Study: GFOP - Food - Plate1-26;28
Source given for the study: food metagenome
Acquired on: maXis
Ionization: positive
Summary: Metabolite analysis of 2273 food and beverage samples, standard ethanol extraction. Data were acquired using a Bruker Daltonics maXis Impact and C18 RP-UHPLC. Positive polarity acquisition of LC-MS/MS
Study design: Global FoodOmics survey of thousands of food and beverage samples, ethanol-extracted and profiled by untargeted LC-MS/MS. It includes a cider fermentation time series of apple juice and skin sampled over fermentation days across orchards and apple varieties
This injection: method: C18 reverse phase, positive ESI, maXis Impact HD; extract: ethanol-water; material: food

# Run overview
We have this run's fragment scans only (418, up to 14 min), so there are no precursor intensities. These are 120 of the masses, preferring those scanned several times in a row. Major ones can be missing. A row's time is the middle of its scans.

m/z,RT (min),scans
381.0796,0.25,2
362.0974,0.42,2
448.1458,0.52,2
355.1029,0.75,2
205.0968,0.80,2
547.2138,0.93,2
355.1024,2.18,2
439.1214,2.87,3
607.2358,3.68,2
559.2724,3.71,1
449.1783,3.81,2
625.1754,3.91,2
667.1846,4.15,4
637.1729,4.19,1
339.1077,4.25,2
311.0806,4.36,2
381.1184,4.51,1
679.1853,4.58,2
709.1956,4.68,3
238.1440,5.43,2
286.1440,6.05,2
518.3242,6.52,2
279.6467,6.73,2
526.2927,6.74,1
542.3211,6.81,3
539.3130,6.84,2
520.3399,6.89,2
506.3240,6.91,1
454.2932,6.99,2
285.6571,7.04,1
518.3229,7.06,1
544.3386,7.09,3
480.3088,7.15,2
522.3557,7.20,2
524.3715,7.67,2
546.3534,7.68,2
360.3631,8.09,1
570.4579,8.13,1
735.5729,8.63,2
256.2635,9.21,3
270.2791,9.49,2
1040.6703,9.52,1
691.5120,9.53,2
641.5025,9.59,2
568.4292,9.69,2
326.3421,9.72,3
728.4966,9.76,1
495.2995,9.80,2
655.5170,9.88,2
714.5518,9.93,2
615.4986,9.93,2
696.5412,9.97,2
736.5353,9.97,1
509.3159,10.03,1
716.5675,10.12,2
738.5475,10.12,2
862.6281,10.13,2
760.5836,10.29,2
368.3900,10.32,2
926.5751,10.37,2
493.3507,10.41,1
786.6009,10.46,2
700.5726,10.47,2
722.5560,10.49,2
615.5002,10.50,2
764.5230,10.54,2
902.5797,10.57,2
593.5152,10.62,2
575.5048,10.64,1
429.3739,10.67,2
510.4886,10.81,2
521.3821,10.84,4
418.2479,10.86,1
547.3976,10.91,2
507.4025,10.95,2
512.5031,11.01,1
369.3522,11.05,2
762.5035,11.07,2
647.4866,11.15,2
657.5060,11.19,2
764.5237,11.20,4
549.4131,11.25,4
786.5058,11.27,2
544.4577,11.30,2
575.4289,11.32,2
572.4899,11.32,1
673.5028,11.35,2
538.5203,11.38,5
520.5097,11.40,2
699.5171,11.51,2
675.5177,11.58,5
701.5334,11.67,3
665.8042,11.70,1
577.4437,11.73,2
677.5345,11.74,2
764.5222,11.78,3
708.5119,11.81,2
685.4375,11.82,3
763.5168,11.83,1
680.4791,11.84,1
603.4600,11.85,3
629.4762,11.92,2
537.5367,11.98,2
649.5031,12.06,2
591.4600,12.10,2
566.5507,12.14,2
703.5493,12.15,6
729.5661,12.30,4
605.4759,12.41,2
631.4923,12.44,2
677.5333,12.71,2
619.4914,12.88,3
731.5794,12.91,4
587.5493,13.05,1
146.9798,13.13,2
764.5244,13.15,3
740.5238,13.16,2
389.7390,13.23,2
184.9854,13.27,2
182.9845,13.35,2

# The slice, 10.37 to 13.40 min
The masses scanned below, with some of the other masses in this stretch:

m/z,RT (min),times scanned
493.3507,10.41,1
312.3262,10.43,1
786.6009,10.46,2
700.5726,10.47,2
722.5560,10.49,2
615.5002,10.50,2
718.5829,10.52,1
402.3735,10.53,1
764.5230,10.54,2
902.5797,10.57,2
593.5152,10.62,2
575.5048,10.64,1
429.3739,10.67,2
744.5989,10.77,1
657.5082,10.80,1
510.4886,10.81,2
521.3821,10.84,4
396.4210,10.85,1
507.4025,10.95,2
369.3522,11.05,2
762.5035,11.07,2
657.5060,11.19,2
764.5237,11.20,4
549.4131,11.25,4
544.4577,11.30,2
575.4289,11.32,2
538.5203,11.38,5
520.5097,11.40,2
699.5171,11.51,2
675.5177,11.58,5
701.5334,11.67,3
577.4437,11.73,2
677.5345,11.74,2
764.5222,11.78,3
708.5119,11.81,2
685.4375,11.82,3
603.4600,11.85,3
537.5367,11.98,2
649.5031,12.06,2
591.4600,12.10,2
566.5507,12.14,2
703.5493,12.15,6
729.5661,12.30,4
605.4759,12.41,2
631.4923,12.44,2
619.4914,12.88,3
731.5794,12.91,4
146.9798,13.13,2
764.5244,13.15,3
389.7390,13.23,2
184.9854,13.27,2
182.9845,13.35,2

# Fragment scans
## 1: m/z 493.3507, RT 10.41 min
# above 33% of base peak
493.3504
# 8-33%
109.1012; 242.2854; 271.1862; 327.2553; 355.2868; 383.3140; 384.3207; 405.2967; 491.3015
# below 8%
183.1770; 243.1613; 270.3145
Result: Tentative composition C27H50NaO6+.
Peaks:
109.1012 C8H13+
271.1862 C13H28NaO4+
383.3140 C23H43O4+ (loss of C4H7NaO2)
405.2967 C23H42NaO4+ (loss of C4H8O2)
493.3504 C27H50NaO6+ (precursor)

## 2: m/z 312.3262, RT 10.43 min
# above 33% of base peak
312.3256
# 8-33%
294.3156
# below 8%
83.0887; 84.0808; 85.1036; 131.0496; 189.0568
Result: C20H42NO+; most likely C20H41NO as [M+H]+. No structure assigned.
Peaks:
84.0808 C5H10N+
294.3156 C20H40N+ (loss of H2O)
312.3256 C20H42NO+ (precursor)

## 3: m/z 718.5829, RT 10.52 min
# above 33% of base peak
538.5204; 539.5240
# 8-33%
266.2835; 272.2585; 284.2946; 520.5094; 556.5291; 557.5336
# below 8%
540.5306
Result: Ion formula C40H80NO9+; adduct and structure open.
Peaks:
266.2835 C18H36N+
272.2585 C16H34NO2+
284.2946 C18H38NO+
556.5291 C34H70NO4+ (loss of C6H10O5)

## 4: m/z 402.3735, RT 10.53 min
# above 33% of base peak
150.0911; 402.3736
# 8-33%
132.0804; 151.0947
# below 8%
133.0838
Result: C27H48NO+; most likely C27H47NO as [M+H]+. No structure assigned.
Chance of each structure for C27H47NO [M+H]+:
N-octadecyl-3-phenylpropanamide, CCCCCCCCCCCCCCCCCCNC(=O)CCc1ccccc1 (0.18)
CCCCCCCCCCCCCCCCCCNC(=O)c1ccc(CC)cc1 (in silico) (0.11)
other (0.71)
Peaks:
132.0804 C9H10N+
150.0911 C9H12NO+
402.3736 C27H48NO+ (precursor)

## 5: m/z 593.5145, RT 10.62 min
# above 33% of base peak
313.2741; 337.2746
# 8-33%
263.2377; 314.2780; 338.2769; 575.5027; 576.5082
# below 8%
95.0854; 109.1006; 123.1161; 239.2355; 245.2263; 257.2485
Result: Ion formula C37H69O5+; adduct and structure open.

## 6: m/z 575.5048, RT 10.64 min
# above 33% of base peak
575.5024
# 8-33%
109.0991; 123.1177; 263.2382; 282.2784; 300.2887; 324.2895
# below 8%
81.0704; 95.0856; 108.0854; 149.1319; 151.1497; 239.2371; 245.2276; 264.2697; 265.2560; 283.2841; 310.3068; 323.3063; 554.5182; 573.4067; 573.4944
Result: Tentative composition C37H67O4+. This scan alone may not settle the call.

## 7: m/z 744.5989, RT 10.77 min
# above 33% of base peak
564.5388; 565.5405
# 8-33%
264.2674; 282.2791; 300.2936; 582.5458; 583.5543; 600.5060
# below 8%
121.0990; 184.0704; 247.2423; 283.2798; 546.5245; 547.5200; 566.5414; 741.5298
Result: Ion formula C42H82NO9+; adduct and structure open.

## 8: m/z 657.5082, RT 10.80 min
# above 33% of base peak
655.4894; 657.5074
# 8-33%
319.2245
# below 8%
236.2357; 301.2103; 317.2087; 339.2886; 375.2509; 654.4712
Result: Ion formula C39H70NaO6+; adduct and structure open.

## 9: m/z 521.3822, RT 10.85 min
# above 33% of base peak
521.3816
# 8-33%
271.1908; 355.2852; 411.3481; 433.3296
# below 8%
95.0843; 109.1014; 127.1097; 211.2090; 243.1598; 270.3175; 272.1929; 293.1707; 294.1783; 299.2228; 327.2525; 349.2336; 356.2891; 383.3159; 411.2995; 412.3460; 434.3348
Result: Ion formula C29H54NaO6+; adduct and structure open. This scan alone may not settle the call.

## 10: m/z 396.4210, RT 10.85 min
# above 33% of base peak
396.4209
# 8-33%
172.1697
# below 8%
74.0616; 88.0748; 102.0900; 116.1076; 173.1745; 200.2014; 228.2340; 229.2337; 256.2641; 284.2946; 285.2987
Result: C26H54NO+; most likely C26H53NO as [M+H]+. No structure assigned. Class: Fatty Acyls. This scan alone may not settle the call.
Chance of each structure for C26H53NO [M+H]+:
N-octyloctadecanamide, CCCCCCCCCCCCCCCCCC(=O)NCCCCCCCC (0.42)
16-methyl-N-octylheptadecanamide, CCCCCCCCNC(=O)CCCCCCCCCCCCCCC(C)C (0.17)
N-hexadecyldecanamide, CCCCCCCCCCCCCCCCNC(=O)CCCCCCCCC (0.14)
other (0.27)
Peaks:
88.0748 C4H10NO+
172.1697 C10H22NO+
284.2946 C18H38NO+ (loss of C8H16)
396.4209 C26H54NO+ (precursor)

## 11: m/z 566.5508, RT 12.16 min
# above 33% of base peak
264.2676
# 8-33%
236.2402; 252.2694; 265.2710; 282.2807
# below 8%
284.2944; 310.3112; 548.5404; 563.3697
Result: Tentatively the lipid Cer 36:1;O2 (C36H71NO3, [M+H]+). This scan alone may not settle the call.
Peaks:
264.2676 C18H34N+
284.2944 C18H38NO+
548.5404 C36H70NO2+ (loss of H2O)

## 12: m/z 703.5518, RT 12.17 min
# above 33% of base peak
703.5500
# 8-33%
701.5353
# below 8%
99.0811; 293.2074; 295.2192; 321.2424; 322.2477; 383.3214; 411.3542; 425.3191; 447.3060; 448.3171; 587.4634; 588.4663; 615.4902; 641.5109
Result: Tentative composition C41H76NaO7+.

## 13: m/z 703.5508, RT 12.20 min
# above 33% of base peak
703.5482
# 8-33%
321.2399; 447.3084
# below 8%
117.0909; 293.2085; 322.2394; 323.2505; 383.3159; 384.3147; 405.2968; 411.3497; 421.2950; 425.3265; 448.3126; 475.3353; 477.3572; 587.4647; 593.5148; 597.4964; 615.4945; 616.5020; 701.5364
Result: Tentative composition C41H76NaO7+.
Peaks:
117.0909 C6H13O2+
293.2085 C16H30NaO3+
321.2399 C18H34NaO3+
383.3159 C23H43O4+
421.2950 C25H41O5+
425.3265 C25H45O5+
447.3084 C25H44NaO5+
477.3572 C29H49O5+
587.4647 C35H64NaO5+ (loss of C6H12O2)
703.5482 C41H76NaO7+ (precursor)

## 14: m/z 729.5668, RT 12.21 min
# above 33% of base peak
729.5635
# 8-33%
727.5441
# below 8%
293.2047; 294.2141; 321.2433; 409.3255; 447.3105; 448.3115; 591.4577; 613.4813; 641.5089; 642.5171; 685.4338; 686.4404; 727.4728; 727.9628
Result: Tentative composition C43H78NaO7+. This scan alone may not settle the call.

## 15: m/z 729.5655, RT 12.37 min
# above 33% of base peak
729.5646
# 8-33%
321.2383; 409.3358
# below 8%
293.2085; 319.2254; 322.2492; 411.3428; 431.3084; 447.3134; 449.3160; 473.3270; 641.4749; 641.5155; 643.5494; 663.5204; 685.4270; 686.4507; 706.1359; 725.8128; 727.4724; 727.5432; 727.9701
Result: Tentative composition C43H78NaO7+. This scan alone may not settle the call.

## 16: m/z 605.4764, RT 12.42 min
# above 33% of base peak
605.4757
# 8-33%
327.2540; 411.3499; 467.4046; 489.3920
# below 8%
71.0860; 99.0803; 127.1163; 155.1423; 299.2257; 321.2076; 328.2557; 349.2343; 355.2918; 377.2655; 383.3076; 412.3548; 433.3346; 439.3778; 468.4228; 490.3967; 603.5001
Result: Ion formula C35H66NaO6+; adduct and structure open. This scan alone may not settle the call.

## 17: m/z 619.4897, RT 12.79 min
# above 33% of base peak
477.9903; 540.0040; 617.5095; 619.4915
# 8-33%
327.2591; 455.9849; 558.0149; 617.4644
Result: Ion formula C36H68NaO6+; adduct and structure open. This scan alone may not settle the call. Much of the strong signal is not assigned to this ion.

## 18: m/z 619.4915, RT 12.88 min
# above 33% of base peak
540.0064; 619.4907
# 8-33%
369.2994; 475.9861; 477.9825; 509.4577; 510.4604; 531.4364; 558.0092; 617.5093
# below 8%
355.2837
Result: Ion formula C36H68NaO6+; adduct and structure open.

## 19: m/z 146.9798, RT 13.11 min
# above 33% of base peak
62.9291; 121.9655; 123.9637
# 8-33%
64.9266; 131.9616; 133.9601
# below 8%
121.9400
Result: Reads as inorganic or metal-containing ion.

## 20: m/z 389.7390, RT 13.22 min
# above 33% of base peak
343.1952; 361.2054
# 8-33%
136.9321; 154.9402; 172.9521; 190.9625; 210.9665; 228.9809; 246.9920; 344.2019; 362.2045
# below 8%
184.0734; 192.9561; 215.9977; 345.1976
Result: Reads as inorganic or metal-containing ion. This scan alone may not settle the call.

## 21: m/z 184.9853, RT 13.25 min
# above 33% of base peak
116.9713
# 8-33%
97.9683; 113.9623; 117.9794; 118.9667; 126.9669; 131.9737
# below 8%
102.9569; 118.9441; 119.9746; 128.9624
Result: Reads as inorganic or metal-containing ion.

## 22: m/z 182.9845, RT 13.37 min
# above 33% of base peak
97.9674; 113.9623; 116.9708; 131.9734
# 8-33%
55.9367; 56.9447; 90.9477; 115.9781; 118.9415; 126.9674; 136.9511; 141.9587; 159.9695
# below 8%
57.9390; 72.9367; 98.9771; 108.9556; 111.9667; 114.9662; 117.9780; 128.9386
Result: Reads as inorganic or metal-containing ion.

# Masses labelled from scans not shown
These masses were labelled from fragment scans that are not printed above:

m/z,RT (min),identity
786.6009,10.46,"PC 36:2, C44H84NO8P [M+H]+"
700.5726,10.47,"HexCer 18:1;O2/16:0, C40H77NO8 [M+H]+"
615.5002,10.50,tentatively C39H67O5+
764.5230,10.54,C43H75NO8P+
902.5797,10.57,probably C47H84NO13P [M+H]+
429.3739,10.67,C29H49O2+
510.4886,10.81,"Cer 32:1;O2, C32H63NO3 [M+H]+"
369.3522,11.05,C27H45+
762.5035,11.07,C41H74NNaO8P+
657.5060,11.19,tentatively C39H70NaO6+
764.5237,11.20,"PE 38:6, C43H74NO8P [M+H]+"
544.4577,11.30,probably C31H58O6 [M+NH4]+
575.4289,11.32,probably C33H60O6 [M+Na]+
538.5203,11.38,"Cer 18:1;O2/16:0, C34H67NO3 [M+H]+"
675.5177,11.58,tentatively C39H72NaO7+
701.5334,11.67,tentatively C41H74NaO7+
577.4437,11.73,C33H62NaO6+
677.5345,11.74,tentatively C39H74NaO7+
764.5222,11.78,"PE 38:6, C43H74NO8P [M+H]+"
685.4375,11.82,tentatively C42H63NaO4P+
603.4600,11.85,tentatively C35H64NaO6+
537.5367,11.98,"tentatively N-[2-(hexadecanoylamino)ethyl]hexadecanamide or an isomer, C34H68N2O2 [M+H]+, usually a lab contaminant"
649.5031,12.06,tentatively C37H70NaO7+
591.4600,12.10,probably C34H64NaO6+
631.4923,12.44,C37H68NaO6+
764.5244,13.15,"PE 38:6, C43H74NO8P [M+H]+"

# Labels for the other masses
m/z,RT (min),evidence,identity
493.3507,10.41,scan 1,tentatively C27H50NaO6+
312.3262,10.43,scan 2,probably C20H41NO [M+H]+
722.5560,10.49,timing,probably [M+Na]+ of the molecule that gives 700.5726 (HexCer 18:1;O2/16:0)
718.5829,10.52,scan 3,C40H80NO9+
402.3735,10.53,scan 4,probably C27H47NO [M+H]+
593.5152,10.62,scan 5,probably C37H69O5+
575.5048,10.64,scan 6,tentatively C37H67O4+
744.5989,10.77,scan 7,probably C42H82NO9+
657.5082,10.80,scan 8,probably C39H70NaO6+
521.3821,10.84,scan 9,probably C29H54NaO6+
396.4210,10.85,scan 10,probably C26H53NO [M+H]+
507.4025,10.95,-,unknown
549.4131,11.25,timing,probably [M+Na]+ of the molecule that gives 544.4577 (C31H58O6)
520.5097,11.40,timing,probably [M+H-H2O]+ of the molecule that gives 538.5203 (Cer 18:1;O2/16:0)
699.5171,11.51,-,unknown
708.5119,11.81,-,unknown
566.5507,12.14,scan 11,"tentatively Cer 36:1;O2, C36H71NO3 [M+H]+"
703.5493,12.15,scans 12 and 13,tentatively C41H76NaO7+
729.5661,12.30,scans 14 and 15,tentatively C43H78NaO7+
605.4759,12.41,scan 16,probably C35H66NaO6+
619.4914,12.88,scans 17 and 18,probably C36H68NaO6+ (the spectrum may be mixed)
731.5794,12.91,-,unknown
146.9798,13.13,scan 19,probably an inorganic or metal-containing ion
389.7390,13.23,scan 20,probably an inorganic or metal-containing ion
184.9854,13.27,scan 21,probably an inorganic or metal-containing ion
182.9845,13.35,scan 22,probably an inorganic or metal-containing ion

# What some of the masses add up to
- At 10.47 min, 2 masses probably come from one molecule, HexCer 18:1;O2/16:0 (C40H77NO8): 700.5726 [M+H]+ and 722.5560 [M+Na]+.
- At 11.30 min, 2 masses probably come from one molecule, C31H58O6: 544.4577 [M+NH4]+ and 549.4131 [M+Na]+.
- At 11.38 min, 2 masses probably come from one molecule, Cer 18:1;O2/16:0 (C34H67NO3): 538.5203 [M+H]+ and 520.5097 [M+H-H2O]+.